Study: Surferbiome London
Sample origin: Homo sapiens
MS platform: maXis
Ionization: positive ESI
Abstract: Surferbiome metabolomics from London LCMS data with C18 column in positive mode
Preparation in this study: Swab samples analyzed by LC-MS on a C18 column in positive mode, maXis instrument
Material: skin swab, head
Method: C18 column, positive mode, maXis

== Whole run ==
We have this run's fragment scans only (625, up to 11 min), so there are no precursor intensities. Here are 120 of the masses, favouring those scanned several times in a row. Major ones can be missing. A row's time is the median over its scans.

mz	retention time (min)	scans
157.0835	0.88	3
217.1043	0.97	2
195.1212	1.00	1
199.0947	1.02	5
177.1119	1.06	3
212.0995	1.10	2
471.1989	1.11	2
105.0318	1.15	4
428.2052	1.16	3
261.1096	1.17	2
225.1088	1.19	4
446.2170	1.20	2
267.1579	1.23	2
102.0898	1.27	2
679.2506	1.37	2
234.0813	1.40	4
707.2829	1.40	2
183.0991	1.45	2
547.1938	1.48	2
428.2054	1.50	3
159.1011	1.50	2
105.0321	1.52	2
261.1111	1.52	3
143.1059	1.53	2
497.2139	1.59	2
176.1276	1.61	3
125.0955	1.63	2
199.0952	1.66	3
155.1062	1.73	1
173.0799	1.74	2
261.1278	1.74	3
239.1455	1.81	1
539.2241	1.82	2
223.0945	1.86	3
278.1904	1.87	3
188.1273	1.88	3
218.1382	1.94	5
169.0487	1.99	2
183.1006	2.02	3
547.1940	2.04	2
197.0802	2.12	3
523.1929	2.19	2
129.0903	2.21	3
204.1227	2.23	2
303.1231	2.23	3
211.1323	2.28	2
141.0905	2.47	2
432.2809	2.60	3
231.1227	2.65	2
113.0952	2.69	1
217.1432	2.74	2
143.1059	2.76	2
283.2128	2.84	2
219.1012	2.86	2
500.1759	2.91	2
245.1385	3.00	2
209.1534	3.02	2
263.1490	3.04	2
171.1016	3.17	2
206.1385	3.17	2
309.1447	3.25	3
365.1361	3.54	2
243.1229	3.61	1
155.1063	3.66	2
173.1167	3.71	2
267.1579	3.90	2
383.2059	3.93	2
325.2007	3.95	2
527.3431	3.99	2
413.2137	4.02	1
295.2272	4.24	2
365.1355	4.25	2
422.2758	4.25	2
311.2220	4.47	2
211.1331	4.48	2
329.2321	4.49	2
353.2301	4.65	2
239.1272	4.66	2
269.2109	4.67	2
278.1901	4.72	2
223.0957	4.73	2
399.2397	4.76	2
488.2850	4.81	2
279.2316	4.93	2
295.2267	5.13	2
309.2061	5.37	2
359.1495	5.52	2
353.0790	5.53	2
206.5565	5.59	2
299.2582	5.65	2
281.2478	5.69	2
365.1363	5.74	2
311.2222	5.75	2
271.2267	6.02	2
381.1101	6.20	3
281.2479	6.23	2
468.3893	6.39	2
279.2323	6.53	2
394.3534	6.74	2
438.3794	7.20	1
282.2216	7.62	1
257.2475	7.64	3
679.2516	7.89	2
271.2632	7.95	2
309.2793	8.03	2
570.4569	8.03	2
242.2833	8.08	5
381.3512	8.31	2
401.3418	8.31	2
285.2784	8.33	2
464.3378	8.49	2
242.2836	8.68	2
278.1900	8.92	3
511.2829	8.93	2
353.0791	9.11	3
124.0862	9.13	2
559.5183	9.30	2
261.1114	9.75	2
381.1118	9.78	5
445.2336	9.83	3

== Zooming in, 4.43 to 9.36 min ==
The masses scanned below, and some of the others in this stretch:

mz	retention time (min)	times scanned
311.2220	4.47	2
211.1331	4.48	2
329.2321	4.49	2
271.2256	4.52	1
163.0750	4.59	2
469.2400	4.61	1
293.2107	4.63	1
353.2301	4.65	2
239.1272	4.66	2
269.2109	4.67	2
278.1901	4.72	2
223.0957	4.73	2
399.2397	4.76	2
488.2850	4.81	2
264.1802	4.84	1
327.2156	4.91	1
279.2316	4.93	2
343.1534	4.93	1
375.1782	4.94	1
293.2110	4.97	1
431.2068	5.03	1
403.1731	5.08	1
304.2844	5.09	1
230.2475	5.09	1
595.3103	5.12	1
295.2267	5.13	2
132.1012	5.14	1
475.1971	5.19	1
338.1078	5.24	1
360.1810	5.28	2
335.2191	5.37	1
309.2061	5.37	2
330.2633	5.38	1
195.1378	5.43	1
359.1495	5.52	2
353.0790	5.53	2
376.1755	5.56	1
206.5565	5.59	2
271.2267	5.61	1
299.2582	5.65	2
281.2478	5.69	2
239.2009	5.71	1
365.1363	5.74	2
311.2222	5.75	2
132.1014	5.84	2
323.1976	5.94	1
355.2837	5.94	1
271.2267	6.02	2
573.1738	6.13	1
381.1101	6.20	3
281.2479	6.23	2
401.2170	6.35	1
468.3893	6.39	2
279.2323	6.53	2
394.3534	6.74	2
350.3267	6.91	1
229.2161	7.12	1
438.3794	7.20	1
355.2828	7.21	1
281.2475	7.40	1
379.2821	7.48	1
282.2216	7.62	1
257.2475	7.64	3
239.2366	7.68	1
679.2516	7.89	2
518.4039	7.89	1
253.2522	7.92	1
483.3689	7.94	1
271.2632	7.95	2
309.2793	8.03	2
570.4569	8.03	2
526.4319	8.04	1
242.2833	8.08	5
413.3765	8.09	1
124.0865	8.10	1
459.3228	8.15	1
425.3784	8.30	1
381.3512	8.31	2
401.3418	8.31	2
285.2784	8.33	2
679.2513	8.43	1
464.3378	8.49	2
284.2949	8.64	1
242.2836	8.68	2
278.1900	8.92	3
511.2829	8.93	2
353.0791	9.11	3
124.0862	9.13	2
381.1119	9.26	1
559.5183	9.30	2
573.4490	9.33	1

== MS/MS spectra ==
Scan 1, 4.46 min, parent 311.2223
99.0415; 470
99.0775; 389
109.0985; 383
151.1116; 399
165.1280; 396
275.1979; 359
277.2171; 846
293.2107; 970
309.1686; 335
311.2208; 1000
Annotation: Composition C18H31O4+; not identified further.

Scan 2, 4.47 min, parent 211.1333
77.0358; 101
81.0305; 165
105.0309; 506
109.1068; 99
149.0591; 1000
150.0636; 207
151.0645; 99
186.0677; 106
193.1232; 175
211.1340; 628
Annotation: Not annotated.

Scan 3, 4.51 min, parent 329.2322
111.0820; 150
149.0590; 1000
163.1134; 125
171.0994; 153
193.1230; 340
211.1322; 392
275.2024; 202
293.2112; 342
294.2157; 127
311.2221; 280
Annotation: C18H33O5+; most likely C18H32O5 as [M+H]+. No structure assigned. This scan alone may not settle the call.
Fragment ions:
  311.2221: C18H31O4+ (H2O lost)
  293.2112: C18H29O3+ (2 H2O lost)
  211.1322: C12H19O3+ (C6H14O2 lost)
  149.0590: C9H9O2+

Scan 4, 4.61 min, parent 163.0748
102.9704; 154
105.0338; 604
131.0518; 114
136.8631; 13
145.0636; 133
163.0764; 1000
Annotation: Losses from the precursor: H2O to 145.0636. Tentative formulas, best first: C10H11O2+, score 0.90. Under C10H11O2+: fragment formulas: 145.0636 C10H9O+, 105.0338 C7H5O+.

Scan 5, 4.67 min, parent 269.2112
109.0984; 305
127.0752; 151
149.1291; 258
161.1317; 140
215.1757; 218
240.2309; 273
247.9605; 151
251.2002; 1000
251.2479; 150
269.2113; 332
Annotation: Composition C16H29O3+; not identified further. Much of the strong signal is not assigned to this ion.

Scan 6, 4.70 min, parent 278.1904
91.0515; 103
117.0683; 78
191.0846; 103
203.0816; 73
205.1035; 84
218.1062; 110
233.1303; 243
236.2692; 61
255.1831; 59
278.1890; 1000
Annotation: Composition C20H24N+; not identified further.

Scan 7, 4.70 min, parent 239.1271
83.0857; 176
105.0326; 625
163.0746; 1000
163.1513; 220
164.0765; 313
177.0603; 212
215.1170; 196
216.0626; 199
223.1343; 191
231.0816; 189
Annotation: Composition C13H19O4+; not identified further. This scan alone may not settle the call. Much of the strong signal is not assigned to this ion.

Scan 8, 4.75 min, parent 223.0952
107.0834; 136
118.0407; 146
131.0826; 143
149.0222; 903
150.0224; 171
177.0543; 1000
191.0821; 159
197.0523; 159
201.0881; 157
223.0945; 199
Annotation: Likely Diethyl phthalate, CCOC(=O)c1ccccc1C(=O)OCC (C12H14O4, [M+H]+). This scan alone may not settle the call.
Fragment ions:
  223.0945: precursor
  177.0543: C10H9O3+ (C2H6O lost)
  149.0222: C8H5O3+ (C4H10O lost)
  118.0407: C8H6O+•
Candidates for C12H14O4 [M+H]+, with the chance of each:
  77% Diethyl phthalate, CCOC(=O)c1ccccc1C(=O)OCC
  23% other

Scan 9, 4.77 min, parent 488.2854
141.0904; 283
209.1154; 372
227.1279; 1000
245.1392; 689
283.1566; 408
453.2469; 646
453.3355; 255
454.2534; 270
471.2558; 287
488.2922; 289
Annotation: Losses from the precursor: NH3 to 471.2558, H2O + NH3 to 453.2469.

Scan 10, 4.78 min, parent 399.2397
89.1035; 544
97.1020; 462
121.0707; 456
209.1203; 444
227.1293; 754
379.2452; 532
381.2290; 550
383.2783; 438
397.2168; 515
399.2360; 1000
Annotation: Tentative composition C21H35O7+. This scan alone may not settle the call. Much of the strong signal is not assigned to this ion.

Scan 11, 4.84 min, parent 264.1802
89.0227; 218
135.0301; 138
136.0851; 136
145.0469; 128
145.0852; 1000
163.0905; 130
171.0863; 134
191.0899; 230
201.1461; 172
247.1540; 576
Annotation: Tentative composition C12H26NO5+.
Fragment ions:
  247.1540: C12H23O5+ (NH3 lost)
  191.0899: C8H15O5+ (C4H11N lost)
  145.0852: C7H13O3+ (C5H13NO2 lost)
  89.0227: C3H5O3+ (C9H21NO2 lost)
Candidates for C12H22O5 [M+NH4]+, with the chance of each:
  8% dibutyl (s)-malate, CCCCOC(=O)CC(O)C(=O)OCCCC
  6% butyl 2-(2-butoxy-2-oxoethoxy)acetate, CCCCOC(=O)COCC(=O)OCCCC
  86% other

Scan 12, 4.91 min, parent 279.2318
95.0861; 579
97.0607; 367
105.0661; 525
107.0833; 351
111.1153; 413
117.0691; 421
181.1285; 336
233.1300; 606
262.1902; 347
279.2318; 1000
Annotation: Tentative composition C18H31O2+. Much of the strong signal is not assigned to this ion.

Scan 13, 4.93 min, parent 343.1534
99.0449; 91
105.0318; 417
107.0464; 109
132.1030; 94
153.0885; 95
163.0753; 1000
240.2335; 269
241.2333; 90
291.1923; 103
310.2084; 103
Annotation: Likely Di(propylene glycol) dibenzoate, CC(COCC(C)OC(=O)c1ccccc1)OC(=O)c1ccccc1 or a close isomer (C20H22O5, [M+H]+). Much of the strong signal is not assigned to this ion.

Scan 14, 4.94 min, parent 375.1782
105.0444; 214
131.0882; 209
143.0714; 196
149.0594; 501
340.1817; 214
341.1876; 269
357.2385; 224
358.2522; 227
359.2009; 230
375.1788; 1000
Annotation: Tentative composition C19H28NaO6+. This ion alone may not settle the call.

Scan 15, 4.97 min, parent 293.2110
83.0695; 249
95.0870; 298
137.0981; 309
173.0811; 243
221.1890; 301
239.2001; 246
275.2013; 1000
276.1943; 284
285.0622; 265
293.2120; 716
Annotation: Tentative composition C18H29O3+.

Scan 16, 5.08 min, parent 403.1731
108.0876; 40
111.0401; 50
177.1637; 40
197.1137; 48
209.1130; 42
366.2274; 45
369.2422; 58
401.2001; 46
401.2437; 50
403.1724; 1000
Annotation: Tentative composition C20H28NaO7+.

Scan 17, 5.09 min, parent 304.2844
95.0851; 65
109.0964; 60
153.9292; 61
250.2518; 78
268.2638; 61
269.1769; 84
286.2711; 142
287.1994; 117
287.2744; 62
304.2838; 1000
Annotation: Tentative composition C17H38NO3+. This scan alone may not settle the call.

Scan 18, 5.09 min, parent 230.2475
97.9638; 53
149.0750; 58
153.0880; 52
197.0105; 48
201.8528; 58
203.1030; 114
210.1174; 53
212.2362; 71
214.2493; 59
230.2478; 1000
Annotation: Tentative composition C14H32NO+.

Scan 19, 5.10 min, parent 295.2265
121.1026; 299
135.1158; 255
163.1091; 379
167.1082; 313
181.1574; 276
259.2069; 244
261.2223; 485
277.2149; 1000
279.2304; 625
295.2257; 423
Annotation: Composition C18H31O3+; not identified further.

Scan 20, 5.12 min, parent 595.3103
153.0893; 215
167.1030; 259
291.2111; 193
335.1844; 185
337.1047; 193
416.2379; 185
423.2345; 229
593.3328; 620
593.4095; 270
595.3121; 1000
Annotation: No confident match or formula.

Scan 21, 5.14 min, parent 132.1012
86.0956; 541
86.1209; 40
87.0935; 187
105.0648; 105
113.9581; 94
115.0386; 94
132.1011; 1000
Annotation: Tentatively Leucine, CC(C)CC(N)C(=O)O or a related isomer (C6H13NO2, [M+H]+). Class: Carboxylic acids and derivatives. This scan alone may not settle the call.
Fragment ions:
  132.1011: precursor
  86.0956: C5H12N+ (CH2O2 lost)

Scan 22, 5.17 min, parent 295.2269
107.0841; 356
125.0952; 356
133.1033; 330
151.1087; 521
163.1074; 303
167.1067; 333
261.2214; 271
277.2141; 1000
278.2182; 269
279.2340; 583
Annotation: Composition C18H31O3+; not identified further. Much of the strong signal is not assigned to this ion.

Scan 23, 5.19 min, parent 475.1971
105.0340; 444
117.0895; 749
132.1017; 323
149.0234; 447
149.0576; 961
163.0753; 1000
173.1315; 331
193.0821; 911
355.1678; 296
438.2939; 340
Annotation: Small ions: 173.1315 C13H17+, 132.1017 C6H14NO2+.

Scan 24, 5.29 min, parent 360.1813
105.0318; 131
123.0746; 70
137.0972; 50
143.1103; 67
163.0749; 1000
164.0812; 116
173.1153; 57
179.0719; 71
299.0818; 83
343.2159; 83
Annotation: Tentative composition C20H26NO5+.
Fragment ions:
  163.0749: C10H11O2+ (C10H15NO3 lost)

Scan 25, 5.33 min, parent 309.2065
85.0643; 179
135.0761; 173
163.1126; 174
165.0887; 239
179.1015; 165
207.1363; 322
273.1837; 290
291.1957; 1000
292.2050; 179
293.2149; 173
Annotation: Composition C18H29O4+; not identified further.

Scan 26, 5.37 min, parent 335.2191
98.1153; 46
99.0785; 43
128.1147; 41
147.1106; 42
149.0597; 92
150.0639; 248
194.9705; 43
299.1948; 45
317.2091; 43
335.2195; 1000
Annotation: Tentative composition C18H32NaO4+.

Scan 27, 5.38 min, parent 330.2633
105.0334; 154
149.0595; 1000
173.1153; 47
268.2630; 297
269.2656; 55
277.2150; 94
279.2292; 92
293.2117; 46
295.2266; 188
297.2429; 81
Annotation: Tentative composition C18H36NO4+.
Fragment ions:
  295.2266: C18H31O3+ (H2O + NH3 lost)
  277.2150: C18H29O2+ (2 H2O + NH3 lost)
  268.2630: C17H34NO+ (CH2O3 lost)
  149.0595: C9H9O2+
  105.0334: C7H5O+

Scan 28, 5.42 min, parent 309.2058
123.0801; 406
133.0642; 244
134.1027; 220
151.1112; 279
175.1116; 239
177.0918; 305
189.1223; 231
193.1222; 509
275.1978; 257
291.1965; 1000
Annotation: Tentative composition C18H29O4+.

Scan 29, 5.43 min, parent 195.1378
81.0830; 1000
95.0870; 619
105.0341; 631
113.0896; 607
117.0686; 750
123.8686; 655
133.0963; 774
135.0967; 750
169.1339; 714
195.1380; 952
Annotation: C12H19O2+; most likely C12H18O2 as [M+H]+. No structure assigned.

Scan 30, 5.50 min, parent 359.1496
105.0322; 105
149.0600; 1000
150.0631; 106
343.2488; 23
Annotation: Likely Triethylene glycol dibenzoate, O=C(OCCOCCOCCOC(=O)c1ccccc1)c1ccccc1 (C20H22O6, [M+H]+).
Fragment ions:
  149.0600: C9H9O2+ (piece *CCOC(=O)c1ccccc1)
  105.0322: C7H5O+ benzoyl
Candidates for C20H22O6 [M+H]+, with the chance of each:
  89% Triethylene glycol dibenzoate, O=C(OCCOCCOCCOC(=O)c1ccccc1)c1ccccc1
  11% other

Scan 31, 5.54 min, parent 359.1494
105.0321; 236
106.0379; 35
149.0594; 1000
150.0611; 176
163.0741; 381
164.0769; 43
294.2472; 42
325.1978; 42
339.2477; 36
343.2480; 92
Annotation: Likely Triethylene glycol dibenzoate, O=C(OCCOCCOCCOC(=O)c1ccccc1)c1ccccc1 (C20H22O6, [M+H]+).
Fragment ions:
  163.0741: C10H11O2+ (C10H12O4 lost)
  149.0594: C9H9O2+ (piece *CCOC(=O)c1ccccc1)
  105.0321: C7H5O+ benzoyl
Candidates for C20H22O6 [M+H]+, with the chance of each:
  80% Triethylene glycol dibenzoate, O=C(OCCOCCOCCOC(=O)c1ccccc1)c1ccccc1
  20% other

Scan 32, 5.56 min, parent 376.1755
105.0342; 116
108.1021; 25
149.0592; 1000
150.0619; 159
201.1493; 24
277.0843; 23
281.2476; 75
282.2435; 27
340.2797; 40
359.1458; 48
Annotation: Appears at about the same time as scan 30, and together they fit one molecule, C20H22O6, as [M+H]+ there and [M+NH4]+ here. That would make the ion C20H26NO6+.
Fragment ions:
  359.1458: C20H23O6+ (NH3 lost)
  149.0592: C9H9O2+

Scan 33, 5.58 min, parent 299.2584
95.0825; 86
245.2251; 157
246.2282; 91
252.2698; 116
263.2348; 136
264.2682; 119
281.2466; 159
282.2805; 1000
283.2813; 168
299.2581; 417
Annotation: Composition C18H35O3+; not identified further. Much of the strong signal is not assigned to this ion.

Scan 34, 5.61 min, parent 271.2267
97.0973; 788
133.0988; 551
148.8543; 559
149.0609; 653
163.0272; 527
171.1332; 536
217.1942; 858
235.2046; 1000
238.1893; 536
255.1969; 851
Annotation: Tentative composition C16H31O3+. Much of the strong signal is not assigned to this ion.

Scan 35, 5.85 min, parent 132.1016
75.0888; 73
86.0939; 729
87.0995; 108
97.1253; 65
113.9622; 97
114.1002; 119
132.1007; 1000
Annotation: Composition C6H14NO2+; not identified further. This scan alone may not settle the call.

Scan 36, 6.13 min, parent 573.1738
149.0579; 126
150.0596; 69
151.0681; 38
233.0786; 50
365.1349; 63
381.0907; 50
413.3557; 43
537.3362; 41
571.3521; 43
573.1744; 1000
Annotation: Composition C30H30NaO10+; not identified further. This ion alone may not settle the call.

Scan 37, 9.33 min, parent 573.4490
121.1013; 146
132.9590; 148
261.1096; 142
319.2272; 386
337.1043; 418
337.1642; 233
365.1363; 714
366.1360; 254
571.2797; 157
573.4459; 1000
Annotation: Small ions: 121.1013 C9H13+.

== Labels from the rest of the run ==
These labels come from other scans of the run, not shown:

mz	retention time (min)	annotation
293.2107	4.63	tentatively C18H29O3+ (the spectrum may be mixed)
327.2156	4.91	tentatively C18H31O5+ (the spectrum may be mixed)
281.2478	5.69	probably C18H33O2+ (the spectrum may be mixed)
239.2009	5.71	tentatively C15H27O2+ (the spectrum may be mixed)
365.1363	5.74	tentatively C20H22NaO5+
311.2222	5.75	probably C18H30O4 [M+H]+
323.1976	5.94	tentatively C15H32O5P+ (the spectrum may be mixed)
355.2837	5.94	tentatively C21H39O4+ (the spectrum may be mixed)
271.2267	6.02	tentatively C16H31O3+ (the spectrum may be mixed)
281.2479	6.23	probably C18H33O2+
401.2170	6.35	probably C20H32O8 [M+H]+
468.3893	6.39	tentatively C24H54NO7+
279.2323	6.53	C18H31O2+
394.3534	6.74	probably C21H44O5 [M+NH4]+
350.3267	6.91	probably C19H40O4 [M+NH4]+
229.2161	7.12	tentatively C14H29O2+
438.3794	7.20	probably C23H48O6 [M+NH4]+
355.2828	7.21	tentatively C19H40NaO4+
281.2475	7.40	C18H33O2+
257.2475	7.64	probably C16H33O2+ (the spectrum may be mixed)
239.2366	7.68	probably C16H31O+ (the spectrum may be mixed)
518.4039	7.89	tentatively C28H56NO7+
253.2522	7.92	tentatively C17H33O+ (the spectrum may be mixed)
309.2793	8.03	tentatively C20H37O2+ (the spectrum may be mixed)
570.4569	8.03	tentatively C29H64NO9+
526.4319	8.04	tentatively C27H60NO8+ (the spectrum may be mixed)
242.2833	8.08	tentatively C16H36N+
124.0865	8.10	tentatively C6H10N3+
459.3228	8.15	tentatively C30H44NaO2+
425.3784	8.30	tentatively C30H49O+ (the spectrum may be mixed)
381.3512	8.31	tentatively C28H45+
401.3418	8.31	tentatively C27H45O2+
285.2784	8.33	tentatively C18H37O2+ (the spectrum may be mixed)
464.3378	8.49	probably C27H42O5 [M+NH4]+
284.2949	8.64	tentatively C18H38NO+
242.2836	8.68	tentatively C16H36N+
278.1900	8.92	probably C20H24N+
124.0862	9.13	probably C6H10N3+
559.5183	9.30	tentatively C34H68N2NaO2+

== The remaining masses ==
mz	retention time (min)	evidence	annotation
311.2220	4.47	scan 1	probably C18H31O4+
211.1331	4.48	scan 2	not assigned
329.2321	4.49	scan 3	probably C18H32O5 [M+H]+
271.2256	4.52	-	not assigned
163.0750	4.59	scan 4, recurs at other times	not assigned (perhaps background, or a peak's tail)
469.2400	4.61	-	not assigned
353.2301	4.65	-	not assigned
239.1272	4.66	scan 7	probably C13H19O4+ (the spectrum may be mixed)
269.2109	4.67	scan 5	probably C16H29O3+ (the spectrum may be mixed)
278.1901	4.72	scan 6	probably C20H24N+
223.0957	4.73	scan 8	likely Diethyl phthalate, C12H14O4 [M+H]+, usually a lab contaminant
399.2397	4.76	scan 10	tentatively C21H35O7+ (the spectrum may be mixed)
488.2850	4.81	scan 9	not assigned
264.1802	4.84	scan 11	tentatively C12H26NO5+
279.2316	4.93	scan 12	tentatively C18H31O2+ (the spectrum may be mixed)
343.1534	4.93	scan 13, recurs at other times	likely Di(propylene glycol) dibenzoate or an isomer, C20H22O5 [M+H]+ (the spectrum may be mixed), usually a lab contaminant (perhaps background, or a peak's tail)
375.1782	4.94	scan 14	tentatively C19H28NaO6+
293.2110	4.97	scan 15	tentatively C18H29O3+
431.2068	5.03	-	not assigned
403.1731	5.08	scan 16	tentatively C20H28NaO7+
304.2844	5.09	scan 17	tentatively C17H38NO3+
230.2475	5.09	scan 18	tentatively C14H32NO+
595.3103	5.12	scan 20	not assigned
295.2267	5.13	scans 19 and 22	probably C18H31O3+
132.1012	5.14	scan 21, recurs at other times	tentatively Leucine or an isomer, C6H13NO2 [M+H]+ (perhaps background, or a peak's tail)
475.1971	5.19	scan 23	not assigned
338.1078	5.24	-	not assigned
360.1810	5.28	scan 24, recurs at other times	tentatively C20H26NO5+ (perhaps background, or a peak's tail)
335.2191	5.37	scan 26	tentatively C18H32NaO4+
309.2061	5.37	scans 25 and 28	probably C18H29O4+
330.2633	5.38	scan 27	tentatively C18H36NO4+
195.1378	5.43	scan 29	probably C12H18O2 [M+H]+
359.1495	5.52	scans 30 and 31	likely Triethylene glycol dibenzoate, C20H22O6 [M+H]+, usually a lab contaminant
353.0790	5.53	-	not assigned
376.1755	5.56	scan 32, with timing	probably [M+NH4]+ of the molecule that gives 359.1495 (likely Triethylene glycol dibenzoate), usually a lab contaminant
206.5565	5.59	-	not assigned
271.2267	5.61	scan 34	tentatively C16H31O3+ (the spectrum may be mixed)
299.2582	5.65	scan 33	probably C18H35O3+ (the spectrum may be mixed)
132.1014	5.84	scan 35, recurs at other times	probably C6H14NO2+ (perhaps background, or a peak's tail)
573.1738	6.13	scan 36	probably C30H30NaO10+
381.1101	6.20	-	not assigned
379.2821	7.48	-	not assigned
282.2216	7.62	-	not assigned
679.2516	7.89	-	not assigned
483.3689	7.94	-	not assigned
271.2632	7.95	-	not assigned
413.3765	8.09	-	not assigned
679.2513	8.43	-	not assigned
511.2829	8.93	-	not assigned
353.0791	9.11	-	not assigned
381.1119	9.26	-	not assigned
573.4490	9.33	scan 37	not assigned

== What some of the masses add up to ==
- At 5.52 min, 2 masses probably come from one molecule, likely Triethylene glycol dibenzoate (C20H22O6), usually a lab contaminant: 359.1495 [M+H]+ and 376.1755 [M+NH4]+.